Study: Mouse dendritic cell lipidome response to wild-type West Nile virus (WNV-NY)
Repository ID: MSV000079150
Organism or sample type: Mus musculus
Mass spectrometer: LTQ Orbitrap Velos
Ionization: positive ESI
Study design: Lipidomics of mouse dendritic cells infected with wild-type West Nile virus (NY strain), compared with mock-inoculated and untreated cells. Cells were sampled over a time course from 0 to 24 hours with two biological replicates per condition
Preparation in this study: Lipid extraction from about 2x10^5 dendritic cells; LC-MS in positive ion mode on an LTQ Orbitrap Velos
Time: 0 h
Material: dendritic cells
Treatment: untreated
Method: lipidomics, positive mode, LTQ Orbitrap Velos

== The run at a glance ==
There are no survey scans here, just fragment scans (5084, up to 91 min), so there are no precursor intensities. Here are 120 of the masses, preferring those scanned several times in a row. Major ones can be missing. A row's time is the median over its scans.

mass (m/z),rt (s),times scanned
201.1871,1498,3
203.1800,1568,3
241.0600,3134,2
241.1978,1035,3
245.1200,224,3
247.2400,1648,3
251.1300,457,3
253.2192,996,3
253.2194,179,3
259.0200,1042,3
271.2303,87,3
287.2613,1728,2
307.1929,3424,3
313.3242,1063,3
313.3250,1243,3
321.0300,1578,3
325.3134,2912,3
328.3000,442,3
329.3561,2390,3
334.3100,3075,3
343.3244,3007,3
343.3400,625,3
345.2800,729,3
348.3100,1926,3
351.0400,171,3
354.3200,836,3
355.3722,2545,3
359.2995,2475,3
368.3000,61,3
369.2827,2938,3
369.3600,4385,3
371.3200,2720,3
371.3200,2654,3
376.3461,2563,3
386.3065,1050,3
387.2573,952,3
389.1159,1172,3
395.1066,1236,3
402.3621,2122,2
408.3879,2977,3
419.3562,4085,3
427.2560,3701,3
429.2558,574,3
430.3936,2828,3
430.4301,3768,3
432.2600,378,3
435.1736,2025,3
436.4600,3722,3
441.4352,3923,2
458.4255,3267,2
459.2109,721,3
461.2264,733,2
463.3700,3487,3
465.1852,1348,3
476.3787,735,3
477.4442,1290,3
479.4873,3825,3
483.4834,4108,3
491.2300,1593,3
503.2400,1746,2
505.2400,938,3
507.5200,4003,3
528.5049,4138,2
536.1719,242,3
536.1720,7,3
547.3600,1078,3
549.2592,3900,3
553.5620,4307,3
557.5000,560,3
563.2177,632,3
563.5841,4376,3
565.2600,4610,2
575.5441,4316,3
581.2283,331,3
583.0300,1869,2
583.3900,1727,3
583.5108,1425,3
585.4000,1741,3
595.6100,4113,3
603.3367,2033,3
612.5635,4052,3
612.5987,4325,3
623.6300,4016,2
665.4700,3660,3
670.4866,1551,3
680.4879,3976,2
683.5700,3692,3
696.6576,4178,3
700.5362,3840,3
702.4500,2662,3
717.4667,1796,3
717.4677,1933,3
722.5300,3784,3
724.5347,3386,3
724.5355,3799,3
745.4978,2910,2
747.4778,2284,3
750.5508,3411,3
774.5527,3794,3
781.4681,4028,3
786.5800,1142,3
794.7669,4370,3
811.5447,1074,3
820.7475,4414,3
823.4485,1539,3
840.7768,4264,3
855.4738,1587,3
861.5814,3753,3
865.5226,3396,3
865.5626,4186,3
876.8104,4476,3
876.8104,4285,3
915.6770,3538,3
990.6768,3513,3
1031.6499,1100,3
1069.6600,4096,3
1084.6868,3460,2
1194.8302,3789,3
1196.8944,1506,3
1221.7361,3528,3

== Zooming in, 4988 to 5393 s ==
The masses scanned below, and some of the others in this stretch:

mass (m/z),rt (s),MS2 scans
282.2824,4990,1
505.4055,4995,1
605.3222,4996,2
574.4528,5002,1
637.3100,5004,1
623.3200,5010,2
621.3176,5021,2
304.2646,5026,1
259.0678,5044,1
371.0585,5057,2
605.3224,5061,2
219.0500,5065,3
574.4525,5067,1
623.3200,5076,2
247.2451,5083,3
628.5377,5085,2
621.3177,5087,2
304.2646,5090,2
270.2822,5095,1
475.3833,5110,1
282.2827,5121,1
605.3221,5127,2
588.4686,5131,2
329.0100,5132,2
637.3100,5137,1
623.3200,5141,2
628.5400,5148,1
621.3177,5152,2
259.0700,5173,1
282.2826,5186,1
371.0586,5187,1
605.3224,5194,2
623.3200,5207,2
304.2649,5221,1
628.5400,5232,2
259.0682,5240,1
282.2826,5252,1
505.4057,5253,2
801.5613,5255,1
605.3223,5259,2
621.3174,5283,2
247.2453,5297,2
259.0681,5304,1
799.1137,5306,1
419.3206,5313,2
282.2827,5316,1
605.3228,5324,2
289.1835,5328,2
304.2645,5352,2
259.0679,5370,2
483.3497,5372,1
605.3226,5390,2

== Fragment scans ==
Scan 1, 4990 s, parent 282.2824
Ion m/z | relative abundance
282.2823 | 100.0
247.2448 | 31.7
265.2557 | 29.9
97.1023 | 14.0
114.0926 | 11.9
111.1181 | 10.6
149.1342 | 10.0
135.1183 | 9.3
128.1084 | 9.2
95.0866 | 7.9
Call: A weak lead: FA 18:1 amide, C18H35NO, [M+H]+.
Peaks:
  282.2823: precursor
  265.2557: C18H33O+
  247.2448: C18H31+
  149.1342: C11H17+
  135.1183: C10H15+
  128.1084: C7H14NO+
  114.0926: C6H12NO+
  111.1181: C8H15+
  97.1023: C7H13+
  95.0866: C7H11+

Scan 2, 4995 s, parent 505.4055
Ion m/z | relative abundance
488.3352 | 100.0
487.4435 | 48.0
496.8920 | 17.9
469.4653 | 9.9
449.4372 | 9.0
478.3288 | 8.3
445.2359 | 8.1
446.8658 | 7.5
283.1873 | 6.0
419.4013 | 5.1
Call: Ion formula probably C30H53N2O4+. A better scan would help confirm this. Some main peaks are unassigned, so the spectrum may be mixed.

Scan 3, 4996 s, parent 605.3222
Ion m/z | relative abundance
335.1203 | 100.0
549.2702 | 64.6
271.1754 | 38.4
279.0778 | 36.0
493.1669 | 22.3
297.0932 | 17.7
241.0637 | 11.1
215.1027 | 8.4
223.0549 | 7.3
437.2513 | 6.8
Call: [M+H]+ of C33H50O6P2, probably Bis (2,4-di-tert-butylphenyl) pentaerythritol diphosphite, CC(C)(C)c1ccc(OP2OCC3(CO2)COP(Oc2ccc(C(C)(C)C)cc2C(C)(C)C)OC3)c(C(C)(C)C)c1. Class: Benzene and substituted derivatives. A better scan would help confirm this.
Peaks:
  335.1203: C14H25O5P2+
Ranked candidates for C33H50O6P2 [M+H]+:
  Bis (2,4-di-tert-butylphenyl) pentaerythritol diphosphite, CC(C)(C)c1ccc(OP2OCC3(CO2)COP(Oc2ccc(C(C)(C)C)cc2C(C)(C)C)OC3)c(C(C)(C)C)c1 0.73
  none of these 0.27

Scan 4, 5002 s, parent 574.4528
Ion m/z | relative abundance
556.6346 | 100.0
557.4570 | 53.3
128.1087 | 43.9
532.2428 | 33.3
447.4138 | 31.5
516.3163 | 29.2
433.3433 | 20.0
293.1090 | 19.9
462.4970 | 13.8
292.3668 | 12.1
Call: Ion formula probably C35H60NO5+. A better scan would help confirm this. Some main peaks are unassigned, so the spectrum may be mixed.

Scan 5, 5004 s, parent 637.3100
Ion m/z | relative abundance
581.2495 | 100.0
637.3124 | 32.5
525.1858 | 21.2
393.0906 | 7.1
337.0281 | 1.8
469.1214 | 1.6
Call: Mass differences fit C4H8 to 581.2495. Formula candidates: C29H49O15+, score 0.32.

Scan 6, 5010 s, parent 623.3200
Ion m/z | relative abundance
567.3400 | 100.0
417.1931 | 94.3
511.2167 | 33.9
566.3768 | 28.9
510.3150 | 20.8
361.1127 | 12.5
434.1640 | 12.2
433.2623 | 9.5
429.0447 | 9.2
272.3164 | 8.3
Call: Ion formula probably C33H51O7P2+. The selected precursor is its M+2 isotope peak.

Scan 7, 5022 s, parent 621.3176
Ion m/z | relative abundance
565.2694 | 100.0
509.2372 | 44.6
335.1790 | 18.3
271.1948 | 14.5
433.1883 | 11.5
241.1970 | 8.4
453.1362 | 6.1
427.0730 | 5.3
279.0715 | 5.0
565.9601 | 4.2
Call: Composition C33H51O7P2+; not identified further. A better scan would help confirm this.

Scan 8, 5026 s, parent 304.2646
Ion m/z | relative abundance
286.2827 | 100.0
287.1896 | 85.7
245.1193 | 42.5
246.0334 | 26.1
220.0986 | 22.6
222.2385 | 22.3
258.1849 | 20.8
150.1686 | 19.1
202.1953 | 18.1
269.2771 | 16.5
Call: Composition C18H35NNaO+; not identified further. This ion alone may not settle the call. Some main peaks are unassigned, so the spectrum may be mixed.

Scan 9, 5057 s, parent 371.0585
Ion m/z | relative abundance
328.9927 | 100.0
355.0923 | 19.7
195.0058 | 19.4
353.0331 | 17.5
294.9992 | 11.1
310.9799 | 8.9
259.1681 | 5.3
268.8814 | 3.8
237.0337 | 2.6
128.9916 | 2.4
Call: Reads as inorganic or metal-containing ion. A better scan would help confirm this.

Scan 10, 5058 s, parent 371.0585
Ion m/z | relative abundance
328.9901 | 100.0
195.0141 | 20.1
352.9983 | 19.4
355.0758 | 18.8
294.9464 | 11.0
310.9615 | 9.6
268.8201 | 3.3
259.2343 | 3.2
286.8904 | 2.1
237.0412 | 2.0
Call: Reads as inorganic or metal-containing ion.

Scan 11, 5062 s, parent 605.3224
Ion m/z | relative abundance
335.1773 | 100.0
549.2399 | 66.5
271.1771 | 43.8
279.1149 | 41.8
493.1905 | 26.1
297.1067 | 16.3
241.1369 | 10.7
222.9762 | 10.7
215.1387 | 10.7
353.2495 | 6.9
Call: [M+H]+ of C33H50O6P2, probably Bis (2,4-di-tert-butylphenyl) pentaerythritol diphosphite, CC(C)(C)c1ccc(OP2OCC3(CO2)COP(Oc2ccc(C(C)(C)C)cc2C(C)(C)C)OC3)c(C(C)(C)C)c1. Class: Benzene and substituted derivatives. A better scan would help confirm this.
Peaks:
  493.1905: C25H35O6P2+
Ranked candidates for C33H50O6P2 [M+H]+:
  Bis (2,4-di-tert-butylphenyl) pentaerythritol diphosphite, CC(C)(C)c1ccc(OP2OCC3(CO2)COP(Oc2ccc(C(C)(C)C)cc2C(C)(C)C)OC3)c(C(C)(C)C)c1 0.73
  none of these 0.27

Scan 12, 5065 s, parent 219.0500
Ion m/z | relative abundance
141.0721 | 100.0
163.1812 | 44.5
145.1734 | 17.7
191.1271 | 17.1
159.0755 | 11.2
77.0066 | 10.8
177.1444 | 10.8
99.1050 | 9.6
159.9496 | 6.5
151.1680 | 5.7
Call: [M+H]+ of C12H10O2S, probably Diphenylsulfone, O=S(=O)(c1ccccc1)c1ccccc1. Class: Benzene and substituted derivatives. A better scan would help confirm this.
Peaks:
  141.0721: C11H9+
  77.0066: C2H5OS+
Ranked candidates for C12H10O2S [M+H]+:
  Diphenylsulfone, O=S(=O)(c1ccccc1)c1ccccc1 0.84
  none of these 0.16

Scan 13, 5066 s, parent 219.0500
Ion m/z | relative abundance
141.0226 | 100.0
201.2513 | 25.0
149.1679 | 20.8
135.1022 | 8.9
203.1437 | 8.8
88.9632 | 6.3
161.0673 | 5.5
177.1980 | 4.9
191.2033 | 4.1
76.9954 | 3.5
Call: Composition C12H11O2S+; not identified further. A better scan would help confirm this. Some main peaks are unassigned, so the spectrum may be mixed.

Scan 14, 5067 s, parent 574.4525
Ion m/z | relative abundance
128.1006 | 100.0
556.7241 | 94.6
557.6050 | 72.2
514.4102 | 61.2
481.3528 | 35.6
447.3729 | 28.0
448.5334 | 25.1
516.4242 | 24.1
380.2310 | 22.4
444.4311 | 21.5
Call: Ion formula probably C35H60NO5+. A better scan would help confirm this. Some main peaks are unassigned, so the spectrum may be mixed.

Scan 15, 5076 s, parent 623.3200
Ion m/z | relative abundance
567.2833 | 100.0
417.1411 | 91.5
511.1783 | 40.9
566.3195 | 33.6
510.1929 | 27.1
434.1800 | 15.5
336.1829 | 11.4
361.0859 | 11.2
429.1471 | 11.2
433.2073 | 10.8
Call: Ion formula probably C33H51O7P2+. The selected precursor is its M+2 isotope peak.

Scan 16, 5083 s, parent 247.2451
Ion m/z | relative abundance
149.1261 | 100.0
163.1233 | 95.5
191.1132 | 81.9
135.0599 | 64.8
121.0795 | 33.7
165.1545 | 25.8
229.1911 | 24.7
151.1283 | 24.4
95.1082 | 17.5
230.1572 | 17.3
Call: Composition C18H31+; not identified further. A better scan would help confirm this. Some main peaks are unassigned, so the spectrum may be mixed.

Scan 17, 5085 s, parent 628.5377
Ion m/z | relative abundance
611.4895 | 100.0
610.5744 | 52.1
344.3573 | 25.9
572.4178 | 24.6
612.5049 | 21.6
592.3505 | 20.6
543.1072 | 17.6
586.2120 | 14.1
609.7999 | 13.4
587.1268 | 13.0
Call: Reads as inorganic or metal-containing ion. A better scan would help confirm this.

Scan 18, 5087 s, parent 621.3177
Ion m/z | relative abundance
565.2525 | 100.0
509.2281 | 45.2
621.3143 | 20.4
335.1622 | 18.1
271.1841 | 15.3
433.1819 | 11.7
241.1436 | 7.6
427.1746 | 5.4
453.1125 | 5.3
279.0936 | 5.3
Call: Ion C33H51O7P2+, likely [M+H]+ of C33H50O7P2; structure open. Class: Benzene and substituted derivatives. A better scan would help confirm this.
Peaks:
  621.3143: precursor
  565.2525: C29H43O7P2+
  509.2281: C26H39O6P2+
  241.1436: C13H21O4+
Ranked candidates for C33H50O7P2 [M+H]+:
  CC(C)(C)c1ccc(OP2OCC3(CO2)COP(=O)(Oc2ccc(C(C)(C)C)cc2C(C)(C)C)OC3)c(C(C)(C)C)c1 0.29
  CC(C)(C)c1ccc(OP2(=O)OCC3(CO2)COP(=O)(c2ccc(C(C)(C)C)cc2C(C)(C)C)OC3)c(C(C)(C)C)c1 (in silico) 0.03
  none of these 0.68

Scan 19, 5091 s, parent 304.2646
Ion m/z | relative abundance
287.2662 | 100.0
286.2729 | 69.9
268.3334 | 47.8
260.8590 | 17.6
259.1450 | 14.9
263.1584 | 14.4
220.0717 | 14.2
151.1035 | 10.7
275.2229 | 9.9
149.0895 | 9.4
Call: Composition C18H35NNaO+; not identified further. This ion alone may not settle the call. Some main peaks are unassigned, so the spectrum may be mixed.

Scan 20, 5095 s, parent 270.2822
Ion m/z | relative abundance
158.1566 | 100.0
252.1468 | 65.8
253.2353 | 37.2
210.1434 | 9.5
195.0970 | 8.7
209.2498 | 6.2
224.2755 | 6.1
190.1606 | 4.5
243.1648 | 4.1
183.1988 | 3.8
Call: Ion formula probably C17H36NO+. Some main peaks are unassigned, so the spectrum may be mixed.

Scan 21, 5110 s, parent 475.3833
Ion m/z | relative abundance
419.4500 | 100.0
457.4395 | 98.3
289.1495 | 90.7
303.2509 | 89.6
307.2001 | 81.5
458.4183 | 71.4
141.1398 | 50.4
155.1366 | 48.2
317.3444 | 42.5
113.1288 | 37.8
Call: Fragments with one fitting formula: 141.1398 C8H17N2+.

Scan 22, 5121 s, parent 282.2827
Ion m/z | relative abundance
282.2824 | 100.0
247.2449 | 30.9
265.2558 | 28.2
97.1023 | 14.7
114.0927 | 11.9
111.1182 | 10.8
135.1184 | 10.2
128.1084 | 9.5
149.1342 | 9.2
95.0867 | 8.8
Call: A weak lead: FA 18:1 amide, C18H35NO, [M+H]+.
Peaks:
  282.2824: precursor
  265.2558: C18H33O+
  247.2449: C18H31+
  149.1342: C11H17+
  135.1184: C10H15+
  128.1084: C7H14NO+
  114.0927: C6H12NO+
  111.1182: C8H15+
  97.1023: C7H13+
  95.0867: C7H11+

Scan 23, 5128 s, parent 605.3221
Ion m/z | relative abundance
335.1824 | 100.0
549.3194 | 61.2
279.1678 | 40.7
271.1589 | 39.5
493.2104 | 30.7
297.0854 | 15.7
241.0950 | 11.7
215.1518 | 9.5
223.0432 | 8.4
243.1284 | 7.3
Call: [M+H]+ of C33H50O6P2, probably Bis (2,4-di-tert-butylphenyl) pentaerythritol diphosphite, CC(C)(C)c1ccc(OP2OCC3(CO2)COP(Oc2ccc(C(C)(C)C)cc2C(C)(C)C)OC3)c(C(C)(C)C)c1. Class: Benzene and substituted derivatives. A better scan would help confirm this.
Peaks:
  335.1824: C19H28O3P+
  243.1284: C9H25O3P2+
Ranked candidates for C33H50O6P2 [M+H]+:
  Bis (2,4-di-tert-butylphenyl) pentaerythritol diphosphite, CC(C)(C)c1ccc(OP2OCC3(CO2)COP(Oc2ccc(C(C)(C)C)cc2C(C)(C)C)OC3)c(C(C)(C)C)c1 0.73
  none of these 0.27

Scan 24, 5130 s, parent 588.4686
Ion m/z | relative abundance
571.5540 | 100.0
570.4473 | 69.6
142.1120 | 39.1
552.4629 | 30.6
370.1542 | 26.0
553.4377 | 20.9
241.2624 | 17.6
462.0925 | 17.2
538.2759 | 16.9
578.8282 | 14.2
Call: Ion formula probably C36H62NO5+. A better scan would help confirm this.

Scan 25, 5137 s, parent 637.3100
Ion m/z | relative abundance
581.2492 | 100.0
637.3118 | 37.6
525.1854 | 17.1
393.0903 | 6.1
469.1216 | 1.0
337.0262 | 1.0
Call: Mass differences fit C4H8 to 581.2492. Formula candidates: C29H49O15+, score 0.39.

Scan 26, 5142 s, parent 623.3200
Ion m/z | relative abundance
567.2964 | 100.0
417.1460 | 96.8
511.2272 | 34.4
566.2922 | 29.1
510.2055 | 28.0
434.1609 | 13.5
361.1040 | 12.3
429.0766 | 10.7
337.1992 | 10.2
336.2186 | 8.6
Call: Ion formula probably C33H51O7P2+. The selected precursor is its M+2 isotope peak.

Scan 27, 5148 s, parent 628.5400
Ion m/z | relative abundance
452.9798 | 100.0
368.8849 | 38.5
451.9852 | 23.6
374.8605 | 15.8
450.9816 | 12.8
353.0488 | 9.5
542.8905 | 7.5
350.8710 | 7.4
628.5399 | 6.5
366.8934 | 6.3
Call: Reads as inorganic or metal-containing ion.

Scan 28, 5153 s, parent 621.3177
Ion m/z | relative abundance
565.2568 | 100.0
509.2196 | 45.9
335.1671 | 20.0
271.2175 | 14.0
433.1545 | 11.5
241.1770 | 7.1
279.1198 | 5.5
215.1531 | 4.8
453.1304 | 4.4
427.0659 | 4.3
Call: Ion C33H51O7P2+, likely [M+H]+ of C33H50O7P2; structure open. Class: Benzene and substituted derivatives. A better scan would help confirm this.
Peaks:
  565.2568: C29H43O7P2+
  453.1304: C21H27O7P2+
  433.1545: C19H31O7P2+
Ranked candidates for C33H50O7P2 [M+H]+:
  CC(C)(C)c1ccc(OP2OCC3(CO2)COP(=O)(Oc2ccc(C(C)(C)C)cc2C(C)(C)C)OC3)c(C(C)(C)C)c1 0.29
  CC(C)(C)c1ccc(OP2(=O)OCC3(CO2)COP(=O)(c2ccc(C(C)(C)C)cc2C(C)(C)C)OC3)c(C(C)(C)C)c1 (in silico) 0.03
  none of these 0.68

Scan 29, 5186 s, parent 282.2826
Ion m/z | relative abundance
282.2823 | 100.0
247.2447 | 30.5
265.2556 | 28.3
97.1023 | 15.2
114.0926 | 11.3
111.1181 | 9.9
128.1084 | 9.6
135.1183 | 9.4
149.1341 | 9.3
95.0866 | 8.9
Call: A weak lead: FA 18:1 amide, C18H35NO, [M+H]+.
Peaks:
  282.2823: precursor
  265.2556: C18H33O+
  247.2447: C18H31+
  149.1341: C11H17+
  135.1183: C10H15+
  128.1084: C7H14NO+
  114.0926: C6H12NO+
  111.1181: C8H15+
  97.1023: C7H13+
  95.0866: C7H11+

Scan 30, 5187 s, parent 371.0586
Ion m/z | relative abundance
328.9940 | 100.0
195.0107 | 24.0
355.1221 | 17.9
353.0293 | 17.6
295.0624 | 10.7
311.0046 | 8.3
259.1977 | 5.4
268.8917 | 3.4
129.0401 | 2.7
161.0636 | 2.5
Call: Reads as metal adduct ion. A better scan would help confirm this.

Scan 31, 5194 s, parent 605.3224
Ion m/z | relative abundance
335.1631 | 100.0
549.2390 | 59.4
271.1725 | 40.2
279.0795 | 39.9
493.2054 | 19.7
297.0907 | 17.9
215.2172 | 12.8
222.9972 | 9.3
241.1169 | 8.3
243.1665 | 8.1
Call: Composition C33H51O6P2+; not identified further. A better scan would help confirm this.

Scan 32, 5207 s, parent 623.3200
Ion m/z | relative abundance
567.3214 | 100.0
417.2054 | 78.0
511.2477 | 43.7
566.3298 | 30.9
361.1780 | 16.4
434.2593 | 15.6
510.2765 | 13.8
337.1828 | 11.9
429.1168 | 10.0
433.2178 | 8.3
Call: Ion formula probably C33H51O7P2+. The selected precursor is its M+2 isotope peak.

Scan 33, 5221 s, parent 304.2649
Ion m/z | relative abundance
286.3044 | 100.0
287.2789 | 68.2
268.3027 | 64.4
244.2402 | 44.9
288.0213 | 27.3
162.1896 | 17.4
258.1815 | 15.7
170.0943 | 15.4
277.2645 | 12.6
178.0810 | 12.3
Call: Ion formula probably C18H35NNaO+. This ion alone may not settle the call. Some main peaks are unassigned, so the spectrum may be mixed.

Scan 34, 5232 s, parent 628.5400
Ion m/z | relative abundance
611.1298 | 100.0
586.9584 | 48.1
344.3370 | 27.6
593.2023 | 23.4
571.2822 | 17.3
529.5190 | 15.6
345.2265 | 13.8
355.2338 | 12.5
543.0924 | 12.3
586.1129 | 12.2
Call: Reads as inorganic or metal-containing ion. A better scan would help confirm this.

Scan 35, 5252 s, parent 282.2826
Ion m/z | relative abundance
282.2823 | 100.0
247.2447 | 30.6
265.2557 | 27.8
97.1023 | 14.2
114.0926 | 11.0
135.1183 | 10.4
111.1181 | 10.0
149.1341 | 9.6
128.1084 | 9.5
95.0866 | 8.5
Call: A weak lead: FA 18:1 amide, C18H35NO, [M+H]+.
Peaks:
  282.2823: precursor
  265.2557: C18H33O+
  247.2447: C18H31+
  149.1341: C11H17+
  135.1183: C10H15+
  128.1084: C7H14NO+
  114.0926: C6H12NO+
  111.1181: C8H15+
  97.1023: C7H13+
  95.0866: C7H11+

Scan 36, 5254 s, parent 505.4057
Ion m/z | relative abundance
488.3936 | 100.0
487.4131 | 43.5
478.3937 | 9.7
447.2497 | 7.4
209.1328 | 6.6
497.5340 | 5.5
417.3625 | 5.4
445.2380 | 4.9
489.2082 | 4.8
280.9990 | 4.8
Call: Ion formula probably C30H53N2O4+. A better scan would help confirm this.

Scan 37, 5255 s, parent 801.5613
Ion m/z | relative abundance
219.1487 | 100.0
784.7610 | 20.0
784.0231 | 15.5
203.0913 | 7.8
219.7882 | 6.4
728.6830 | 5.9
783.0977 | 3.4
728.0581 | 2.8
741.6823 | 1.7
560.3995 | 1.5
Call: Likely Irganox 3114, CC(C)(C)c1cc(Cn2c(=O)n(Cc3cc(C(C)(C)C)c(O)c(C(C)(C)C)c3)c(=O)n(Cc3cc(C(C)(C)C)c(O)c(C(C)(C)C)c3)c2=O)cc(C(C)(C)C)c1O or a close isomer (C48H69N3O6, [M+NH4]+). A better scan would help confirm this.
Peaks:
  219.1487: C8H19N4O3+
Ranked candidates for C48H69N3O6 [M+NH4]+:
  Irganox 3114, CC(C)(C)c1cc(Cn2c(=O)n(Cc3cc(C(C)(C)C)c(O)c(C(C)(C)C)c3)c(=O)n(Cc3cc(C(C)(C)C)c(O)c(C(C)(C)C)c3)c2=O)cc(C(C)(C)C)c1O 0.33
  none of these 0.67

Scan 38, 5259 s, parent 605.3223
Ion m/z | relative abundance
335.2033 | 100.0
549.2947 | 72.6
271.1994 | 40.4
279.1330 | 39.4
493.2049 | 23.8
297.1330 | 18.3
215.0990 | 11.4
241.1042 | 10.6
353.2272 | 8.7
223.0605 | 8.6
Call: [M+H]+ of C33H50O6P2, probably Bis (2,4-di-tert-butylphenyl) pentaerythritol diphosphite, CC(C)(C)c1ccc(OP2OCC3(CO2)COP(Oc2ccc(C(C)(C)C)cc2C(C)(C)C)OC3)c(C(C)(C)C)c1. Class: Benzene and substituted derivatives. A better scan would help confirm this.
Peaks:
  549.2947: C30H47O5P2+
  353.2272: C20H34O3P+
  297.1330: C22H17O+
  241.1042: C19H13+
Ranked candidates for C33H50O6P2 [M+H]+:
  Bis (2,4-di-tert-butylphenyl) pentaerythritol diphosphite, CC(C)(C)c1ccc(OP2OCC3(CO2)COP(Oc2ccc(C(C)(C)C)cc2C(C)(C)C)OC3)c(C(C)(C)C)c1 0.73
  none of these 0.27

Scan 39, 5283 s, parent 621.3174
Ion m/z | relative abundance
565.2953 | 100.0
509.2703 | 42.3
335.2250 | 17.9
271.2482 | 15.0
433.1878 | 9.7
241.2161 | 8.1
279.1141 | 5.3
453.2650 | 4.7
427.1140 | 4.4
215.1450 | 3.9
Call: Ion C33H51O7P2+, likely [M+H]+ of C33H50O7P2; structure open. Class: Benzene and substituted derivatives. A better scan would help confirm this.
Peaks:
  565.2953: C30H47O6P2+
  427.1140: C19H25O7P2+
  335.2250: C20H31O4+
  279.1141: C8H25O6P2+
  241.2161: C15H29O2+
Ranked candidates for C33H50O7P2 [M+H]+:
  CC(C)(C)c1ccc(OP2OCC3(CO2)COP(=O)(Oc2ccc(C(C)(C)C)cc2C(C)(C)C)OC3)c(C(C)(C)C)c1 0.29
  CC(C)(C)c1ccc(OP2(=O)OCC3(CO2)COP(=O)(c2ccc(C(C)(C)C)cc2C(C)(C)C)OC3)c(C(C)(C)C)c1 (in silico) 0.03
  none of these 0.68

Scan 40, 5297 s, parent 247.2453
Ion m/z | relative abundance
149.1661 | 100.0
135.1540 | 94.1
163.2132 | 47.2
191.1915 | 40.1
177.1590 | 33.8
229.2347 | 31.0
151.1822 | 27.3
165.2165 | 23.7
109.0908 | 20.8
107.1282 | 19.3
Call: Composition C18H31+; not identified further. A better scan would help confirm this. Some main peaks are unassigned, so the spectrum may be mixed.

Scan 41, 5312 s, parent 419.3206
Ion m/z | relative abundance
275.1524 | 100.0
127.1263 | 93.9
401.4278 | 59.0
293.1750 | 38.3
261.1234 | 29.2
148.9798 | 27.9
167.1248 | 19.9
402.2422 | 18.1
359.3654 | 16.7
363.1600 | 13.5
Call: Ion formula probably C26H43O4+. A better scan would help confirm this. Some main peaks are unassigned, so the spectrum may be mixed.

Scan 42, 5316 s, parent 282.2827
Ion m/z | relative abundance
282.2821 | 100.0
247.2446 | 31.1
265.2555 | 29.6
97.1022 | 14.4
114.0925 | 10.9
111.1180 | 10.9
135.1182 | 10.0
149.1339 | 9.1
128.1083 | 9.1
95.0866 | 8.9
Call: A weak lead: FA 18:1 amide, C18H35NO, [M+H]+.
Peaks:
  282.2821: precursor
  265.2555: C18H33O+
  247.2446: C18H31+
  149.1339: C11H17+
  135.1182: C10H15+
  128.1083: C7H14NO+
  114.0925: C6H12NO+
  111.1180: C8H15+
  97.1022: C7H13+
  95.0866: C7H11+

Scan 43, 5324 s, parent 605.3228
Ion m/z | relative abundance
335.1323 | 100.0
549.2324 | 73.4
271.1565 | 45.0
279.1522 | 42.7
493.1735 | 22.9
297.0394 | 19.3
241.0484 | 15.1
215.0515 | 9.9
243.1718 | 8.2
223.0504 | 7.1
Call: Composition C33H51O6P2+; not identified further. A better scan would help confirm this.

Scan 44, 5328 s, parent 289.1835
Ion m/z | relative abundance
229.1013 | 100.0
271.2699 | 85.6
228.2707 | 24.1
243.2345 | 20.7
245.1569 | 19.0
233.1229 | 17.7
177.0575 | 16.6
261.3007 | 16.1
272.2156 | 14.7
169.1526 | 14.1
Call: Mass differences fit C4H8 to 233.1229.

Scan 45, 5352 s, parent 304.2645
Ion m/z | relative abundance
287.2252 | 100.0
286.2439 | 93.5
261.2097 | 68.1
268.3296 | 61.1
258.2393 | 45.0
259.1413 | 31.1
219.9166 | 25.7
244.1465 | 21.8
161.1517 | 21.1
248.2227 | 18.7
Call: Composition C18H35NNaO+; not identified further. This ion alone may not settle the call. Some main peaks are unassigned, so the spectrum may be mixed.

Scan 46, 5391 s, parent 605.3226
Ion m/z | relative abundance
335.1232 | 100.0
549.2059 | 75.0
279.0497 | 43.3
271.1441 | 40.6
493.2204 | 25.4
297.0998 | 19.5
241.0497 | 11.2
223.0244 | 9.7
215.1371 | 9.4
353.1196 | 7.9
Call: [M+H]+ of C33H50O6P2, probably Bis (2,4-di-tert-butylphenyl) pentaerythritol diphosphite, CC(C)(C)c1ccc(OP2OCC3(CO2)COP(Oc2ccc(C(C)(C)C)cc2C(C)(C)C)OC3)c(C(C)(C)C)c1. Class: Benzene and substituted derivatives. A better scan would help confirm this.
Peaks:
  335.1232: C14H25O5P2+
Ranked candidates for C33H50O6P2 [M+H]+:
  Bis (2,4-di-tert-butylphenyl) pentaerythritol diphosphite, CC(C)(C)c1ccc(OP2OCC3(CO2)COP(Oc2ccc(C(C)(C)C)cc2C(C)(C)C)OC3)c(C(C)(C)C)c1 0.73
  none of these 0.27

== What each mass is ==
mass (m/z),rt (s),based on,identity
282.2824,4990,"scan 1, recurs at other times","tentatively FA 18:1 amide, C18H35NO [M+H]+, usually a lab contaminant (perhaps background, or a peak's tail)"
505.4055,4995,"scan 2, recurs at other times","tentatively C30H53N2O4+ (the spectrum may be mixed) (perhaps background, or a peak's tail)"
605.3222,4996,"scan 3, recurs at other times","likely Bis (2,4-di-tert-butylphenyl) pentaerythritol diphosphite, C33H50O6P2 [M+H]+, usually a lab contaminant (perhaps background, or a peak's tail)"
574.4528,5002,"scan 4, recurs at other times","tentatively C35H60NO5+ (the spectrum may be mixed) (perhaps background, or a peak's tail)"
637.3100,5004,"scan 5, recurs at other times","unknown (perhaps background, or a peak's tail)"
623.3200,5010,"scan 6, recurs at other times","perhaps an isotope peak of C33H51O7P2+ (perhaps background, or a peak's tail)"
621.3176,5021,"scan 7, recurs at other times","probably C33H51O7P2+ (perhaps background, or a peak's tail)"
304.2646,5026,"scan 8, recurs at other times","probably C18H35NNaO+ (the spectrum may be mixed) (perhaps background, or a peak's tail)"
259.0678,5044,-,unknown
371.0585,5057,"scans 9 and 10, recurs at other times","probably an inorganic or metal-containing ion (perhaps background, or a peak's tail)"
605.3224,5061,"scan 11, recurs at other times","likely Bis (2,4-di-tert-butylphenyl) pentaerythritol diphosphite, C33H50O6P2 [M+H]+, usually a lab contaminant (perhaps background, or a peak's tail)"
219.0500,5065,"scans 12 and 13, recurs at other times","likely Diphenylsulfone, C12H10O2S [M+H]+, usually a lab contaminant (perhaps background, or a peak's tail)"
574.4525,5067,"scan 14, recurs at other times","tentatively C35H60NO5+ (the spectrum may be mixed) (perhaps background, or a peak's tail)"
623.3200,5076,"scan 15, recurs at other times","perhaps an isotope peak of C33H51O7P2+ (perhaps background, or a peak's tail)"
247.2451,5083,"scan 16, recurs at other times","probably C18H31+ (the spectrum may be mixed) (perhaps background, or a peak's tail)"
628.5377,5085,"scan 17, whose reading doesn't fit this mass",unknown
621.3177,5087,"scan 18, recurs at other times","probably C33H50O7P2 [M+H]+ (perhaps background, or a peak's tail)"
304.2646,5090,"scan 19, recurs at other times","probably C18H35NNaO+ (the spectrum may be mixed) (perhaps background, or a peak's tail)"
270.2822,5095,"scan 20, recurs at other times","tentatively C17H36NO+ (the spectrum may be mixed) (perhaps background, or a peak's tail)"
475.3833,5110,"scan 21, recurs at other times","unknown (perhaps background, or a peak's tail)"
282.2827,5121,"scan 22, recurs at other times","tentatively FA 18:1 amide, C18H35NO [M+H]+, usually a lab contaminant (perhaps background, or a peak's tail)"
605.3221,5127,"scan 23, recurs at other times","likely Bis (2,4-di-tert-butylphenyl) pentaerythritol diphosphite, C33H50O6P2 [M+H]+, usually a lab contaminant (perhaps background, or a peak's tail)"
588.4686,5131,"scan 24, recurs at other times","tentatively C36H62NO5+ (perhaps background, or a peak's tail)"
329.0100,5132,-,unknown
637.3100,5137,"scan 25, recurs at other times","unknown (perhaps background, or a peak's tail)"
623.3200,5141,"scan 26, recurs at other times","perhaps an isotope peak of C33H51O7P2+ (perhaps background, or a peak's tail)"
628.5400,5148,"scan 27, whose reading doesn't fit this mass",unknown
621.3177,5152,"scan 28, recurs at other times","probably C33H50O7P2 [M+H]+ (perhaps background, or a peak's tail)"
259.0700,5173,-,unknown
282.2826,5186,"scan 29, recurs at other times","tentatively FA 18:1 amide, C18H35NO [M+H]+, usually a lab contaminant (perhaps background, or a peak's tail)"
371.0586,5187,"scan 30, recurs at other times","probably a metal adduct ion (perhaps background, or a peak's tail)"
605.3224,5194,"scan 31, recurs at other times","probably C33H51O6P2+ (perhaps background, or a peak's tail)"
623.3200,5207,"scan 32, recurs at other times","perhaps an isotope peak of C33H51O7P2+ (perhaps background, or a peak's tail)"
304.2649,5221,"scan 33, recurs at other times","tentatively C18H35NNaO+ (the spectrum may be mixed) (perhaps background, or a peak's tail)"
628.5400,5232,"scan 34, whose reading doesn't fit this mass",unknown
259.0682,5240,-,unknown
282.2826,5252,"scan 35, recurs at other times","tentatively FA 18:1 amide, C18H35NO [M+H]+, usually a lab contaminant (perhaps background, or a peak's tail)"
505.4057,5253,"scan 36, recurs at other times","tentatively C30H53N2O4+ (perhaps background, or a peak's tail)"
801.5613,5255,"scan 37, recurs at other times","likely Irganox 3114 or an isomer, C48H69N3O6 [M+NH4]+, usually a lab contaminant (perhaps background, or a peak's tail)"
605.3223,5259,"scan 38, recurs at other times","likely Bis (2,4-di-tert-butylphenyl) pentaerythritol diphosphite, C33H50O6P2 [M+H]+, usually a lab contaminant (perhaps background, or a peak's tail)"
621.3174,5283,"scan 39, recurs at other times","probably C33H50O7P2 [M+H]+ (perhaps background, or a peak's tail)"
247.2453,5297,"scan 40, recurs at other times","probably C18H31+ (the spectrum may be mixed) (perhaps background, or a peak's tail)"
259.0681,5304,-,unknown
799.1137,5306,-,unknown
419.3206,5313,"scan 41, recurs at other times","tentatively C26H43O4+ (the spectrum may be mixed) (perhaps background, or a peak's tail)"
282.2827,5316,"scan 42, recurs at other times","tentatively FA 18:1 amide, C18H35NO [M+H]+, usually a lab contaminant (perhaps background, or a peak's tail)"
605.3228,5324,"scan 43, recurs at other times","probably C33H51O6P2+ (perhaps background, or a peak's tail)"
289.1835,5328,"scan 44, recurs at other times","unknown (perhaps background, or a peak's tail)"
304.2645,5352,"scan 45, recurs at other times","probably C18H35NNaO+ (the spectrum may be mixed) (perhaps background, or a peak's tail)"
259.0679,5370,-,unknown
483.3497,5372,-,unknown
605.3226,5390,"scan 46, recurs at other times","likely Bis (2,4-di-tert-butylphenyl) pentaerythritol diphosphite, C33H50O6P2 [M+H]+, usually a lab contaminant (perhaps background, or a peak's tail)"